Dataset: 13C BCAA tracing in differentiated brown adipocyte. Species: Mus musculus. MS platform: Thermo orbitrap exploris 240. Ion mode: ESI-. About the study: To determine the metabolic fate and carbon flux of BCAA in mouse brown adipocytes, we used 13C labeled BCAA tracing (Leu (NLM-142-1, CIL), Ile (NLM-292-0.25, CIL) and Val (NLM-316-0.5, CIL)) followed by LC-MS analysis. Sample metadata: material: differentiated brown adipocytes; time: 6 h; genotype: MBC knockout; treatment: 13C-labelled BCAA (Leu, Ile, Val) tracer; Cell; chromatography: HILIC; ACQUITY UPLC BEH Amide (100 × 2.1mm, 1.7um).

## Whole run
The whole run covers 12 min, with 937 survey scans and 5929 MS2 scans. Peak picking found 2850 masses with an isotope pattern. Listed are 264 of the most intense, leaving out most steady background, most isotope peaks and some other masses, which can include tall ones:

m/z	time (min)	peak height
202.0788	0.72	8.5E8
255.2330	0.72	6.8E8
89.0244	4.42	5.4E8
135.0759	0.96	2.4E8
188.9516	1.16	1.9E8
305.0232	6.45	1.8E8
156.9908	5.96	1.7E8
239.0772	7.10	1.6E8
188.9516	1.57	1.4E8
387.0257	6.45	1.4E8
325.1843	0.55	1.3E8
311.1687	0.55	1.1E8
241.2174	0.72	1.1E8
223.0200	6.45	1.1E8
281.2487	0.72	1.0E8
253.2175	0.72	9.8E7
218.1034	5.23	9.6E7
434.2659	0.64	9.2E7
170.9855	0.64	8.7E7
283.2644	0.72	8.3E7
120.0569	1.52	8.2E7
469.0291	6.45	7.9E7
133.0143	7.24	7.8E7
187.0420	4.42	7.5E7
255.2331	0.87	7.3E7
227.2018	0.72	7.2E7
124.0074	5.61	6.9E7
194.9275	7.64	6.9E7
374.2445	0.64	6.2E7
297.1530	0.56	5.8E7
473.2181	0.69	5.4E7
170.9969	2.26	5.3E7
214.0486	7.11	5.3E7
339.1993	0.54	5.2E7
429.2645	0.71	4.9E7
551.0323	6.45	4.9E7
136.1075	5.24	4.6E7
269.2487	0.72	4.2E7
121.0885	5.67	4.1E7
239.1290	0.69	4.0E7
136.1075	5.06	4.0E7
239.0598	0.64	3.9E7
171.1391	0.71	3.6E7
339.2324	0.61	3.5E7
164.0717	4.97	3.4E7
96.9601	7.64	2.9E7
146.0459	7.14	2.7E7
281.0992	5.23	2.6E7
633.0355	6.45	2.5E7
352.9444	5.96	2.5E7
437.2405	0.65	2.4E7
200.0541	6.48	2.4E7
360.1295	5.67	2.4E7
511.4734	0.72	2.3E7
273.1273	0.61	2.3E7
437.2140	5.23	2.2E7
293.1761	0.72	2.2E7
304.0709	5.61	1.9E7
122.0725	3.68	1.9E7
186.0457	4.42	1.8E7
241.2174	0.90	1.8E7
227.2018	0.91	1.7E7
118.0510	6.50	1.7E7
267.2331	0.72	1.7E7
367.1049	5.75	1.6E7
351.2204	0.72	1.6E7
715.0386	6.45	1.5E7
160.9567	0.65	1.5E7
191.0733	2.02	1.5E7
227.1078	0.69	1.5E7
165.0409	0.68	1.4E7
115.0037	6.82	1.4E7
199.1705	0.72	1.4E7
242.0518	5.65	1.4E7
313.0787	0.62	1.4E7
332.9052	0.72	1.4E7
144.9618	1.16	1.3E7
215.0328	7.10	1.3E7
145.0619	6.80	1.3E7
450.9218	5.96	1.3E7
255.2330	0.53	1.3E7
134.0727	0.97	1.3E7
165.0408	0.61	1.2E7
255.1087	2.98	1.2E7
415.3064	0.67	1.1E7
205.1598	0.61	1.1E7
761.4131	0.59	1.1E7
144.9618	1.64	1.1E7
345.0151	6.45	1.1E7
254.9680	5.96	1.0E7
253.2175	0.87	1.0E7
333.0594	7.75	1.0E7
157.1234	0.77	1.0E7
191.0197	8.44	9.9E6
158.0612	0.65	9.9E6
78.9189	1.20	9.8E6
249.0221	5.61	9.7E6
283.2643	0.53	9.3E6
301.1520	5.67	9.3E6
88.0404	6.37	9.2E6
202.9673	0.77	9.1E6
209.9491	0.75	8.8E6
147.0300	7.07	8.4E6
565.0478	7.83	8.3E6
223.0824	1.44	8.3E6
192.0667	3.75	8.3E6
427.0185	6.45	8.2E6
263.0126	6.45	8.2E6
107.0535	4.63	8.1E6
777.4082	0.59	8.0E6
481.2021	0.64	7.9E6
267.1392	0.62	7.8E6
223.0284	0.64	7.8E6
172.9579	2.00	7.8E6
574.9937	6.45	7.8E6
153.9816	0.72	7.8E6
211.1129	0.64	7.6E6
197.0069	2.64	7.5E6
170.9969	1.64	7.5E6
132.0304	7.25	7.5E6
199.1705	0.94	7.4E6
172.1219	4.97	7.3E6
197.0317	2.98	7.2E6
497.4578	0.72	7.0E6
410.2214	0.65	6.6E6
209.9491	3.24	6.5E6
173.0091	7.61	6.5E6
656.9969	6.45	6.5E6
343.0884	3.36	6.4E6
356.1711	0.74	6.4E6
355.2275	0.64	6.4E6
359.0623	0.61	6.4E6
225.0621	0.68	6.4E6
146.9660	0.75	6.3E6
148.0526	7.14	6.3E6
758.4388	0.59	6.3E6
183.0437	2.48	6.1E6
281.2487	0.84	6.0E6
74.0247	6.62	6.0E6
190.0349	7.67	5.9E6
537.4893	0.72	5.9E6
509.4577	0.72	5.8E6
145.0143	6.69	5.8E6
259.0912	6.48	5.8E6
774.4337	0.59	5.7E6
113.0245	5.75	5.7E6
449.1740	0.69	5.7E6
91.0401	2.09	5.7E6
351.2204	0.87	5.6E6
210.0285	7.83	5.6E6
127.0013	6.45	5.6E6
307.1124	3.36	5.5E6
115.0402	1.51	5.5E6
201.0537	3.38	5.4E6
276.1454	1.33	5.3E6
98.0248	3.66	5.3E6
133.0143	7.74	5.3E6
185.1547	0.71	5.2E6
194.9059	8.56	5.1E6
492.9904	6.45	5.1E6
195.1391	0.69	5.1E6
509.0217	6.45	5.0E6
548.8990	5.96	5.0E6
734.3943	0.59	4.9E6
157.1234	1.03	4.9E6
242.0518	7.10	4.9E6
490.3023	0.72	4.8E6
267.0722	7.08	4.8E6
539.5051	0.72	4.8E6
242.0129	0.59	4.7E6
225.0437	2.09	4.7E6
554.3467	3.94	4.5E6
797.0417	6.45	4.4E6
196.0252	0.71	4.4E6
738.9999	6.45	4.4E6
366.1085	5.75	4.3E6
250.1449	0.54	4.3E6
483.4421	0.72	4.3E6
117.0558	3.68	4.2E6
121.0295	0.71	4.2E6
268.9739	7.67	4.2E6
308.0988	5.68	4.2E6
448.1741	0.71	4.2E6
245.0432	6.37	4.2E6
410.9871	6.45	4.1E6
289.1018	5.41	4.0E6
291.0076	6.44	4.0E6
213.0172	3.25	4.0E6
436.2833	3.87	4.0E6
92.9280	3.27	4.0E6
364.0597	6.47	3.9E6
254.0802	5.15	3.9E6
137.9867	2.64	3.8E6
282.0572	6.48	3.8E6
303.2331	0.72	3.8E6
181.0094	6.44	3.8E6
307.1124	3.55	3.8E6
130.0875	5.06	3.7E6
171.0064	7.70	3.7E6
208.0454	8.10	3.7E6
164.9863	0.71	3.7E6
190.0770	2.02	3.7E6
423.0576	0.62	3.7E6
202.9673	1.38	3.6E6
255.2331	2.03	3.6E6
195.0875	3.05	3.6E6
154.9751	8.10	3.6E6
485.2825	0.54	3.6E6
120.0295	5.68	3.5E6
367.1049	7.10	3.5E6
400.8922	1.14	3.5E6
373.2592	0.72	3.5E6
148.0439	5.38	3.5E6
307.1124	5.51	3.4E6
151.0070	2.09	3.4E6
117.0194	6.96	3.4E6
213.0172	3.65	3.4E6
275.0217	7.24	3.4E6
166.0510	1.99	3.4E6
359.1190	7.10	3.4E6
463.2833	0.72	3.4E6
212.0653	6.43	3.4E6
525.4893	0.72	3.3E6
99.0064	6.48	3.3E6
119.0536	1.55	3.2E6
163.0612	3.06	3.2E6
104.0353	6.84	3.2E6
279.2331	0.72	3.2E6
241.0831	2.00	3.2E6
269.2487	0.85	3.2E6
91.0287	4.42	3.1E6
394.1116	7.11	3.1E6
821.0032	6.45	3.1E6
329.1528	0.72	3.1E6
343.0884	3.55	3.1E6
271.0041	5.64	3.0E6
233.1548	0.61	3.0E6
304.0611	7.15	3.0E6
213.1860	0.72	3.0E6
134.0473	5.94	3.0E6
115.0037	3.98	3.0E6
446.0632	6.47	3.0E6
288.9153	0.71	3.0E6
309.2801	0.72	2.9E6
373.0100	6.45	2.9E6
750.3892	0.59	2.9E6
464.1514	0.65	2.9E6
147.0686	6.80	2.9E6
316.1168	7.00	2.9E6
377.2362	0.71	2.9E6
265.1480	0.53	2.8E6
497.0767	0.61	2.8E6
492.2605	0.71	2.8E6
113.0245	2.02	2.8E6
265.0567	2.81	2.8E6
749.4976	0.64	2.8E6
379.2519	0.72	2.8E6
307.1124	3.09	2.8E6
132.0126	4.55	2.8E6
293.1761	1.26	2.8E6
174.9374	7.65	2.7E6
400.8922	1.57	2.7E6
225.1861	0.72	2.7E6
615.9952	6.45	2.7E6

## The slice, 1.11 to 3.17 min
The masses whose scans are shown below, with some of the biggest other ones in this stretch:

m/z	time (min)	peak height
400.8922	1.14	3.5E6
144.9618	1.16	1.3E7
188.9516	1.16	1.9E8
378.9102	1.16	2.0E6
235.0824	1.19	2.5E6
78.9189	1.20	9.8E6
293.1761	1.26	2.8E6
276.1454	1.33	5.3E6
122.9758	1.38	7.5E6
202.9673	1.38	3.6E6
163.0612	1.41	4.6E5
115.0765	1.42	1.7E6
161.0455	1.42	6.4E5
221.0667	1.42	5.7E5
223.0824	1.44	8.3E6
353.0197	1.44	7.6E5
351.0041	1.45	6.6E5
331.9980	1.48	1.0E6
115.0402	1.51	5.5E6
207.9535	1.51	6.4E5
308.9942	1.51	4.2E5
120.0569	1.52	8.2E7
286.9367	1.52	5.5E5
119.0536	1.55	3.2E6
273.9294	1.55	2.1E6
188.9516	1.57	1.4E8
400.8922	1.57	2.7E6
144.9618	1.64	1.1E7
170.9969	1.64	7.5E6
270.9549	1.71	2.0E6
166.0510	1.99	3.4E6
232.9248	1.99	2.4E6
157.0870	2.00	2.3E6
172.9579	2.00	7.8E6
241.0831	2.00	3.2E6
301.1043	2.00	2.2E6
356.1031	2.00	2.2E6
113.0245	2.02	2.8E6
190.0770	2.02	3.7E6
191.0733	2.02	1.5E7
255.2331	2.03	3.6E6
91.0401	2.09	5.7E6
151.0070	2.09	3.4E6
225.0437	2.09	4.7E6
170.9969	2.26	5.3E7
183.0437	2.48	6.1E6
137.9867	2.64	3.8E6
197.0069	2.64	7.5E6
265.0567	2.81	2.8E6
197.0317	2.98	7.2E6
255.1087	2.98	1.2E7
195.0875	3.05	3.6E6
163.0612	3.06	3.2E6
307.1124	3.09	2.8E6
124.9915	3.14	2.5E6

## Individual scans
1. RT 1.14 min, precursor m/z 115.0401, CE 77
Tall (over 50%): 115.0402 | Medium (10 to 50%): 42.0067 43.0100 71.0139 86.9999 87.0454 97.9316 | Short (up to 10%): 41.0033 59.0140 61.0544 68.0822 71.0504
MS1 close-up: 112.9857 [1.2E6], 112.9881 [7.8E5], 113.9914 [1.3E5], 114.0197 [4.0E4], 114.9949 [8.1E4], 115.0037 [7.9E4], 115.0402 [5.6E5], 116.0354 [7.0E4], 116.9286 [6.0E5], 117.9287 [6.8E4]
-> Ion formula C5H7O3-; adduct and structure open. (p = 1.00).
Peak assignments:
  m/z 41.0033 C2HO- (C3H6O2 lost)
  m/z 59.0140 C2H3O2- (C3H4O lost)
  m/z 71.0139 C3H3O2- (C2H4O lost)
  m/z 71.0504 C4H7O- (CO2 lost)
  m/z 87.0454 C4H7O2- (CO lost)
  m/z 115.0402 precursor

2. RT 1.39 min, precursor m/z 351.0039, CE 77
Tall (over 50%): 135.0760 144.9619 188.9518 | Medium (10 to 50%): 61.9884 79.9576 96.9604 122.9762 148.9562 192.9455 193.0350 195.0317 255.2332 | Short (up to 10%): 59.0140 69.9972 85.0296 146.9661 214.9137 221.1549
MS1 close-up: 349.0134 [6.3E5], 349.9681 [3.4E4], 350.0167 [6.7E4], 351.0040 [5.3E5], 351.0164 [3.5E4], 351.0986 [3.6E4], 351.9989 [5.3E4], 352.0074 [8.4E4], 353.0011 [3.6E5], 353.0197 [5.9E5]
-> Best ion formula, uncertain: C13H13Cl2O7-.

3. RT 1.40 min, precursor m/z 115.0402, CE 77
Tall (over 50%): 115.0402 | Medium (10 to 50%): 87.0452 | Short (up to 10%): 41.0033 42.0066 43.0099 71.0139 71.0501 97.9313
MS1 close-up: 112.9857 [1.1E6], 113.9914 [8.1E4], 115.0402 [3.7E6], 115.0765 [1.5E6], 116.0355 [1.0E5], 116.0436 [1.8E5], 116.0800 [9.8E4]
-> Ion formula C5H7O3-; adduct and structure open. (p = 1.00).
Peak assignments:
  m/z 41.0033 C2HO- (C3H6O2 lost)
  m/z 71.0139 C3H3O2- (C2H4O lost)
  m/z 71.0501 C4H7O- (CO2 lost)
  m/z 87.0452 C4H7O2- (CO lost)
  m/z 115.0402 precursor

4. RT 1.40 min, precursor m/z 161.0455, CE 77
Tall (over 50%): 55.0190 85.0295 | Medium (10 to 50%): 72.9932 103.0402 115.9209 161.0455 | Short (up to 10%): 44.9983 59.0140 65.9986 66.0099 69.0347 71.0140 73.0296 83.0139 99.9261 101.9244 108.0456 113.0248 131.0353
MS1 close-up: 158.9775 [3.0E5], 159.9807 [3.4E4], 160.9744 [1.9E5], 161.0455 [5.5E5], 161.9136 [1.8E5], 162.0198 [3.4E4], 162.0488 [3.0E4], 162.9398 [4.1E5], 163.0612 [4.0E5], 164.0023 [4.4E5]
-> Ion formula C6H9O5-; adduct and structure open. (p = 1.00).
Peak assignments:
  m/z 55.0190 C3H3O-
  m/z 69.0347 C4H5O- (C2H4O4 lost)
  m/z 71.0140 C3H3O2- (C3H6O3 lost)
  m/z 72.9932 C2HO3- (C4H8O2 lost)
  m/z 85.0295 C4H5O2- (C2H4O3 lost)
  m/z 103.0402 C4H7O3- (C2H2O2 lost)
  m/z 131.0353 C5H7O4- (CH2O lost)
  m/z 161.0455 precursor

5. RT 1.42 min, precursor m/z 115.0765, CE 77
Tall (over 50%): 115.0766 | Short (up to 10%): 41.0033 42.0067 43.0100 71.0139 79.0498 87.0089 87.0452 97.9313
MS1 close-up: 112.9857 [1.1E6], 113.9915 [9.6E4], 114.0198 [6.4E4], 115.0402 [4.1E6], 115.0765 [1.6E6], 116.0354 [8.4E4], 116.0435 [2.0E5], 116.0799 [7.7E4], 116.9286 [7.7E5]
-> Likely formula C6H12O2 ([M-H]-, ion C6H11O2-). (p = 0.98). Likely class: Fatty Acyls.
Structure candidates for C6H12O2 [M-H]-, most likely first:
  2,2-dimethylbutyric acid, CCC(C)(C)C(=O)O (0.44)
  hexanoate, CCCCCC(=O)O (0.19)
  2-ethylbutyric acid, CCC(CC)C(=O)O (0.10)
  2-Methylvaleric Acid, CCCC(C)C(=O)O (0.04)
  4-Methylvaleric acid, CC(C)CCC(=O)O (0.03)
  something else (0.20)
Peak assignments:
  m/z 41.0033 C2HO- (C4H10O lost)
  m/z 71.0139 C3H3O2- (C3H8 lost)
  m/z 87.0452 C4H7O2- (C2H4 lost)
  m/z 115.0766 precursor

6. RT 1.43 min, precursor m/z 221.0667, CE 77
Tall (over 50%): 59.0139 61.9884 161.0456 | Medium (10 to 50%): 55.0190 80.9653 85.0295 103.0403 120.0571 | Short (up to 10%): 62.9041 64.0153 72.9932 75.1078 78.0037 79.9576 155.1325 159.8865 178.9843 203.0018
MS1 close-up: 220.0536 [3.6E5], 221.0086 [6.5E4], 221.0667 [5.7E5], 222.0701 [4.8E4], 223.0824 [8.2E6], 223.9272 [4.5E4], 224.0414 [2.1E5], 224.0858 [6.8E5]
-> Ion formula C8H13O7-; adduct and structure open. (p = 0.99).
Peak assignments:
  m/z 55.0190 C3H3O-
  m/z 59.0139 C2H3O2-
  m/z 72.9932 C2HO3-
  m/z 85.0295 C4H5O2-
  m/z 103.0403 C4H7O3-
  m/z 161.0456 C6H9O5- (C2H4O2 lost)

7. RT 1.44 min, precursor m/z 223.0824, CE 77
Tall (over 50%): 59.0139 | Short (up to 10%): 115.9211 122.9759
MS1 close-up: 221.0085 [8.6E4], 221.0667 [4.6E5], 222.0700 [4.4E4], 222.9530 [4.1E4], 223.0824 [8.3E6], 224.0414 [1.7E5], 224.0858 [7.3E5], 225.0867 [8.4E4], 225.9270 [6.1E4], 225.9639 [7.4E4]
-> Ion formula C8H15O7-; adduct and structure open. (p = 0.97).
Peak assignments:
  m/z 59.0139 C2H3O2-

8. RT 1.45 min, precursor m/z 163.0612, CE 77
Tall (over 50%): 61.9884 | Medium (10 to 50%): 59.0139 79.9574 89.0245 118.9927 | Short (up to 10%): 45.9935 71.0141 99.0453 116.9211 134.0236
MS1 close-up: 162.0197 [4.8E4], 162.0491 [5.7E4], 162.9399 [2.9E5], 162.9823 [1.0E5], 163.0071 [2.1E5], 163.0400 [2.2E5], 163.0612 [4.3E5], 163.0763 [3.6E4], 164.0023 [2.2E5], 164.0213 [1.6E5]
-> Ion formula C6H11O5-; adduct and structure open. Some main peaks are unassigned, so the spectrum may be mixed. The spectrum may be mixed.

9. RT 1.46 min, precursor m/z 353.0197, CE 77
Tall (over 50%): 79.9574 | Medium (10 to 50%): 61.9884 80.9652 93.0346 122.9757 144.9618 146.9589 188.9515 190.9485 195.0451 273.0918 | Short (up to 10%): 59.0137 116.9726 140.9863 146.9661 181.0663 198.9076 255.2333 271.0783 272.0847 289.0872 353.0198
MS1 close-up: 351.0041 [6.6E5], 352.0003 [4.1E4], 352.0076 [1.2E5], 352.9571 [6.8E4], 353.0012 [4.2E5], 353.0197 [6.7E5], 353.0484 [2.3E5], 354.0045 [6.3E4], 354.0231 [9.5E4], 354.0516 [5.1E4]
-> Low-mass fragments fit 93.0346 C6H5O-, 59.0137 C2H3O2-. Possible markers: 93.0346 (phenolate). The spectrum may be mixed.

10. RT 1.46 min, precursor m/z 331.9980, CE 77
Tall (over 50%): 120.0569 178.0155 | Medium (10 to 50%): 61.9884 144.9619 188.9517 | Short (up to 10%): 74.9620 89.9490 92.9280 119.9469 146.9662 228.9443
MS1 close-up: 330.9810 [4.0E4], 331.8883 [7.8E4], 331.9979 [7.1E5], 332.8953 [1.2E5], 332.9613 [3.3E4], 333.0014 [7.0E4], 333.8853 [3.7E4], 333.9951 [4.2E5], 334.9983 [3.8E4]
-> Likely metal adduct ion. (p = 0.51)

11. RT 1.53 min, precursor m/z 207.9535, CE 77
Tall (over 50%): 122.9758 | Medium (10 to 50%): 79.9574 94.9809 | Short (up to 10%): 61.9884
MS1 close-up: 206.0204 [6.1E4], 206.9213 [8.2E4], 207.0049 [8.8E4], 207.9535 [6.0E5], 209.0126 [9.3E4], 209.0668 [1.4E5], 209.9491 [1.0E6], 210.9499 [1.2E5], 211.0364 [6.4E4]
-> Likely inorganic or metal-containing ion. (p = 0.80)

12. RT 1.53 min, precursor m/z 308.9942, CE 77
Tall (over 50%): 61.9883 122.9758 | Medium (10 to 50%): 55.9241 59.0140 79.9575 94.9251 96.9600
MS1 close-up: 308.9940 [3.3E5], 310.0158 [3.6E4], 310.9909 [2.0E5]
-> Likely inorganic or metal-containing ion. (p = 0.80)

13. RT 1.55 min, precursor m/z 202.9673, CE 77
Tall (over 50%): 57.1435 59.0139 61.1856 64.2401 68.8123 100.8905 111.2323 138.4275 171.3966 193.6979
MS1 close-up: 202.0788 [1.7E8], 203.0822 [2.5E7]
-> Ion formula C8H5Cl2O2-; adduct and structure open. This scan alone may not settle the call. Some main peaks are unassigned, so the spectrum may be mixed. The spectrum may be mixed.

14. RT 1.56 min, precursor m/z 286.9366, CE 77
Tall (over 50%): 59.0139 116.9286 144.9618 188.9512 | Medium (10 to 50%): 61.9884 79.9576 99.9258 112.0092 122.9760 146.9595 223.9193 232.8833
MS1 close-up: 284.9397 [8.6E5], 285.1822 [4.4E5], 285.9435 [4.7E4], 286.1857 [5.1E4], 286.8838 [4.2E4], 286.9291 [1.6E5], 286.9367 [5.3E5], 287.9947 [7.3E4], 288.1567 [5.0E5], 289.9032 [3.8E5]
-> Likely inorganic or metal-containing ion. (p = 0.80)

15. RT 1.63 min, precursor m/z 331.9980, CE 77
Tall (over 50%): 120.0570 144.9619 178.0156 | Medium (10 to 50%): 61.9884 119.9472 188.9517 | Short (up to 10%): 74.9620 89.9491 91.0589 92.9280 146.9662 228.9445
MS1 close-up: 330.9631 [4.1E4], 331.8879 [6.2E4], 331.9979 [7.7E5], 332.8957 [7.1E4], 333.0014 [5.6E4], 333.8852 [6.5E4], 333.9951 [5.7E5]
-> Likely metal adduct ion. (p = 0.51)

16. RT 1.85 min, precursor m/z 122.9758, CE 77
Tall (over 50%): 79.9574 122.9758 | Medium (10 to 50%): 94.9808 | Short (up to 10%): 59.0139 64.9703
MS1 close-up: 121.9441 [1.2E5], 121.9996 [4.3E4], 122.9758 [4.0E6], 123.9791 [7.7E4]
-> Likely formula C2H4O4S ([M-H]-, ion C2H3O4S-). (p = 1.00). Likely class: Organic sulfonic acids and derivatives.
Structure candidates for C2H4O4S [M-H]-, most likely first:
  Sulfoacetaldehyde, O=CCS(=O)(=O)O (0.48)
  oxirane-2-sulfonic acid, O=S(=O)(O)C1CO1 (0.04)
  something else (0.48)
Peak assignments:
  m/z 94.9808 CH3O3S- (CO lost)
  m/z 122.9758 precursor

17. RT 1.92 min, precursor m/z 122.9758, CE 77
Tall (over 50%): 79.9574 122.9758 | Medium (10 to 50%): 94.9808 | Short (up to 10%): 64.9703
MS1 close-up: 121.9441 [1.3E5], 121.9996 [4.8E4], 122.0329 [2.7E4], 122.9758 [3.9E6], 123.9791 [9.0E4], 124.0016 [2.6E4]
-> Likely formula C2H4O4S ([M-H]-, ion C2H3O4S-). (p = 1.00). Likely class: Organic sulfonic acids and derivatives.
Structure candidates for C2H4O4S [M-H]-, most likely first:
  Sulfoacetaldehyde, O=CCS(=O)(=O)O (0.48)
  oxirane-2-sulfonic acid, O=S(=O)(O)C1CO1 (0.04)
  something else (0.48)
Peak assignments:
  m/z 94.9808 CH3O3S- (CO lost)
  m/z 122.9758 precursor

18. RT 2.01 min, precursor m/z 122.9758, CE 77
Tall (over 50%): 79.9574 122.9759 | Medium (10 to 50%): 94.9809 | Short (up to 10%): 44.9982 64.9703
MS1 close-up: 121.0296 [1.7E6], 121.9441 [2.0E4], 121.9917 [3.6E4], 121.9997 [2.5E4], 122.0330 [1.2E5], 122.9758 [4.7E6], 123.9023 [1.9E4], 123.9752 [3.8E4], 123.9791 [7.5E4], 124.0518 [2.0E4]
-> Likely formula C2H4O4S ([M-H]-, ion C2H3O4S-). (p = 1.00). Likely class: Organic sulfonic acids and derivatives.
Structure candidates for C2H4O4S [M-H]-, most likely first:
  Sulfoacetaldehyde, O=CCS(=O)(=O)O (0.48)
  oxirane-2-sulfonic acid, O=S(=O)(O)C1CO1 (0.04)
  something else (0.48)
Peak assignments:
  m/z 94.9809 CH3O3S- (CO lost)
  m/z 122.9759 precursor

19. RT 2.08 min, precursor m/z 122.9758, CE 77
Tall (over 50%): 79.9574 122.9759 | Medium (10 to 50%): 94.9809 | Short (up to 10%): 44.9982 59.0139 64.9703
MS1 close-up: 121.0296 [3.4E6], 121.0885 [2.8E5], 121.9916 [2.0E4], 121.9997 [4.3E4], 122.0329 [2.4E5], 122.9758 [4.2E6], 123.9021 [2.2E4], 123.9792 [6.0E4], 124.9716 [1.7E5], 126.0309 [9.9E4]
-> Likely formula C2H4O4S ([M-H]-, ion C2H3O4S-). (p = 1.00). Likely class: Organic sulfonic acids and derivatives.
Structure candidates for C2H4O4S [M-H]-, most likely first:
  Sulfoacetaldehyde, O=CCS(=O)(=O)O (0.48)
  oxirane-2-sulfonic acid, O=S(=O)(O)C1CO1 (0.04)
  something else (0.48)
Peak assignments:
  m/z 94.9809 CH3O3S- (CO lost)
  m/z 122.9759 precursor

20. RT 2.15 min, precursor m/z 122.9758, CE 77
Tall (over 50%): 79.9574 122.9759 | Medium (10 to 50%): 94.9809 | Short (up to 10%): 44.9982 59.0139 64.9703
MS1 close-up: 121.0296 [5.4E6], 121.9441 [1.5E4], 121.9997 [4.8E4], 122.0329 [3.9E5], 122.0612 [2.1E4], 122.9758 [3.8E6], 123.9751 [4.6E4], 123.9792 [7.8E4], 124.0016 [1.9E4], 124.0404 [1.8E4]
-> Likely formula C2H4O4S ([M-H]-, ion C2H3O4S-). (p = 1.00). Likely class: Organic sulfonic acids and derivatives.
Structure candidates for C2H4O4S [M-H]-, most likely first:
  Sulfoacetaldehyde, O=CCS(=O)(=O)O (0.48)
  oxirane-2-sulfonic acid, O=S(=O)(O)C1CO1 (0.04)
  something else (0.48)
Peak assignments:
  m/z 94.9809 CH3O3S- (CO lost)
  m/z 122.9759 precursor

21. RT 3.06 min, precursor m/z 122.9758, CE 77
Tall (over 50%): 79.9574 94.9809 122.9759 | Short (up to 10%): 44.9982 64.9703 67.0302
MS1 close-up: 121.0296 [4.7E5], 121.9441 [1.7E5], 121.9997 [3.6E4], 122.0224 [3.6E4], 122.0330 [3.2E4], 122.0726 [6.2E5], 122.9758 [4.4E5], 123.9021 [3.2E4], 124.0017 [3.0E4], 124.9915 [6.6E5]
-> Likely formula C2H4O4S ([M-H]-, ion C2H3O4S-). (p = 1.00).
Structure candidates for C2H4O4S [M-H]-, most likely first:
  Sulfoacetaldehyde, O=CCS(=O)(=O)O (0.48)
  oxirane-2-sulfonic acid, O=S(=O)(O)C1CO1 (0.04)
  something else (0.48)
Peak assignments:
  m/z 94.9809 CH3O3S- (CO lost)
  m/z 122.9759 precursor

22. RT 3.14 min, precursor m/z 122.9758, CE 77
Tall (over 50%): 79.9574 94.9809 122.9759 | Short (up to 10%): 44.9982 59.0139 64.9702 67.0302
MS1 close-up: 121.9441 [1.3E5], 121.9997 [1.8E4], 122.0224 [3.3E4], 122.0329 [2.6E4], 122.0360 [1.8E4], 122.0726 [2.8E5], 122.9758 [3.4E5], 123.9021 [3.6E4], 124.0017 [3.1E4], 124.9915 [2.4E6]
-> Likely formula C2H4O4S ([M-H]-, ion C2H3O4S-). (p = 0.99). Likely class: Organic sulfonic acids and derivatives.
Structure candidates for C2H4O4S [M-H]-, most likely first:
  Sulfoacetaldehyde, O=CCS(=O)(=O)O (0.48)
  oxirane-2-sulfonic acid, O=S(=O)(O)C1CO1 (0.04)
  something else (0.48)
Peak assignments:
  m/z 94.9809 CH3O3S- (CO lost)
  m/z 122.9759 precursor

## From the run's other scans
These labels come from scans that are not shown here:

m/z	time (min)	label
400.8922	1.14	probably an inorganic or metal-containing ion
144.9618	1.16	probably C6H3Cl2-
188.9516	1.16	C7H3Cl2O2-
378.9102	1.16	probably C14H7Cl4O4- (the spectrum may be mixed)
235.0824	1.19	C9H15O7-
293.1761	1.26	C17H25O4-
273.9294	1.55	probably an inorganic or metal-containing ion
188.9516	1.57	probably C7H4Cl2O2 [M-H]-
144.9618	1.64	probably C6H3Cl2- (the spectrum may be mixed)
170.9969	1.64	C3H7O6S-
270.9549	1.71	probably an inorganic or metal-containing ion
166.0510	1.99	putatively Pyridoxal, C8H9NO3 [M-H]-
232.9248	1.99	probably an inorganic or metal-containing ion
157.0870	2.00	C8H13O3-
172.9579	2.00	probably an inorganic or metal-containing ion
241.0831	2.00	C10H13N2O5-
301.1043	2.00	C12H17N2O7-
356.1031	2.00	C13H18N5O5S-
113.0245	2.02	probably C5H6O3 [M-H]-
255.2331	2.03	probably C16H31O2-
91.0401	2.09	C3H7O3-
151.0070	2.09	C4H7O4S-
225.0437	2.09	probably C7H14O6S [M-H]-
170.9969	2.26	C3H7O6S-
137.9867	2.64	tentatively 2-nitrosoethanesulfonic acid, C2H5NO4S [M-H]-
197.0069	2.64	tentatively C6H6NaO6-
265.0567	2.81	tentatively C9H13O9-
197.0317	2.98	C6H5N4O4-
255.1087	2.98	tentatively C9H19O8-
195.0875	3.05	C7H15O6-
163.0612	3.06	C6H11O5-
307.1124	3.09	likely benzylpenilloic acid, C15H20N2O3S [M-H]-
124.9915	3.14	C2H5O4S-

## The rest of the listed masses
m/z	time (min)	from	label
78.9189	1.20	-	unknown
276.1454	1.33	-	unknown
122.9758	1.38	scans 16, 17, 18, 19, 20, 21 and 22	probably C2H4O4S [M-H]-
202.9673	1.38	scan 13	probably C8H5Cl2O2- (the spectrum may be mixed)
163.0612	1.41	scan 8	probably C6H11O5- (the spectrum may be mixed)
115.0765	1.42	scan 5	probably C6H12O2 [M-H]-
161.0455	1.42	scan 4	C6H9O5-
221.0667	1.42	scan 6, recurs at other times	C8H13O7- (perhaps background, or a peak's tail)
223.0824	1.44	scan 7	C8H15O7-
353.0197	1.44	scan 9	unknown
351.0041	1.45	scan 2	tentatively C13H13Cl2O7-
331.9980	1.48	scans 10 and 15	probably a metal adduct ion
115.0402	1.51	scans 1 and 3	C5H7O3-
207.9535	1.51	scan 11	probably an inorganic or metal-containing ion
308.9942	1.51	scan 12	probably an inorganic or metal-containing ion
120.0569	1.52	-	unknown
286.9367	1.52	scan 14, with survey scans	probably an isotope peak of 284.9397
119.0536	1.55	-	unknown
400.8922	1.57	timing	probably [2M+Na-2H]- of the molecule that gives 188.9516 (C7H4Cl2O2)
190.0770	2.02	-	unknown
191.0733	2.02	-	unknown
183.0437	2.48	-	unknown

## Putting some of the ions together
- At 1.57 min, 2 masses probably come from one molecule, C7H4Cl2O2: 188.9516 [M-H]- and 400.8922 [2M+Na-2H]-.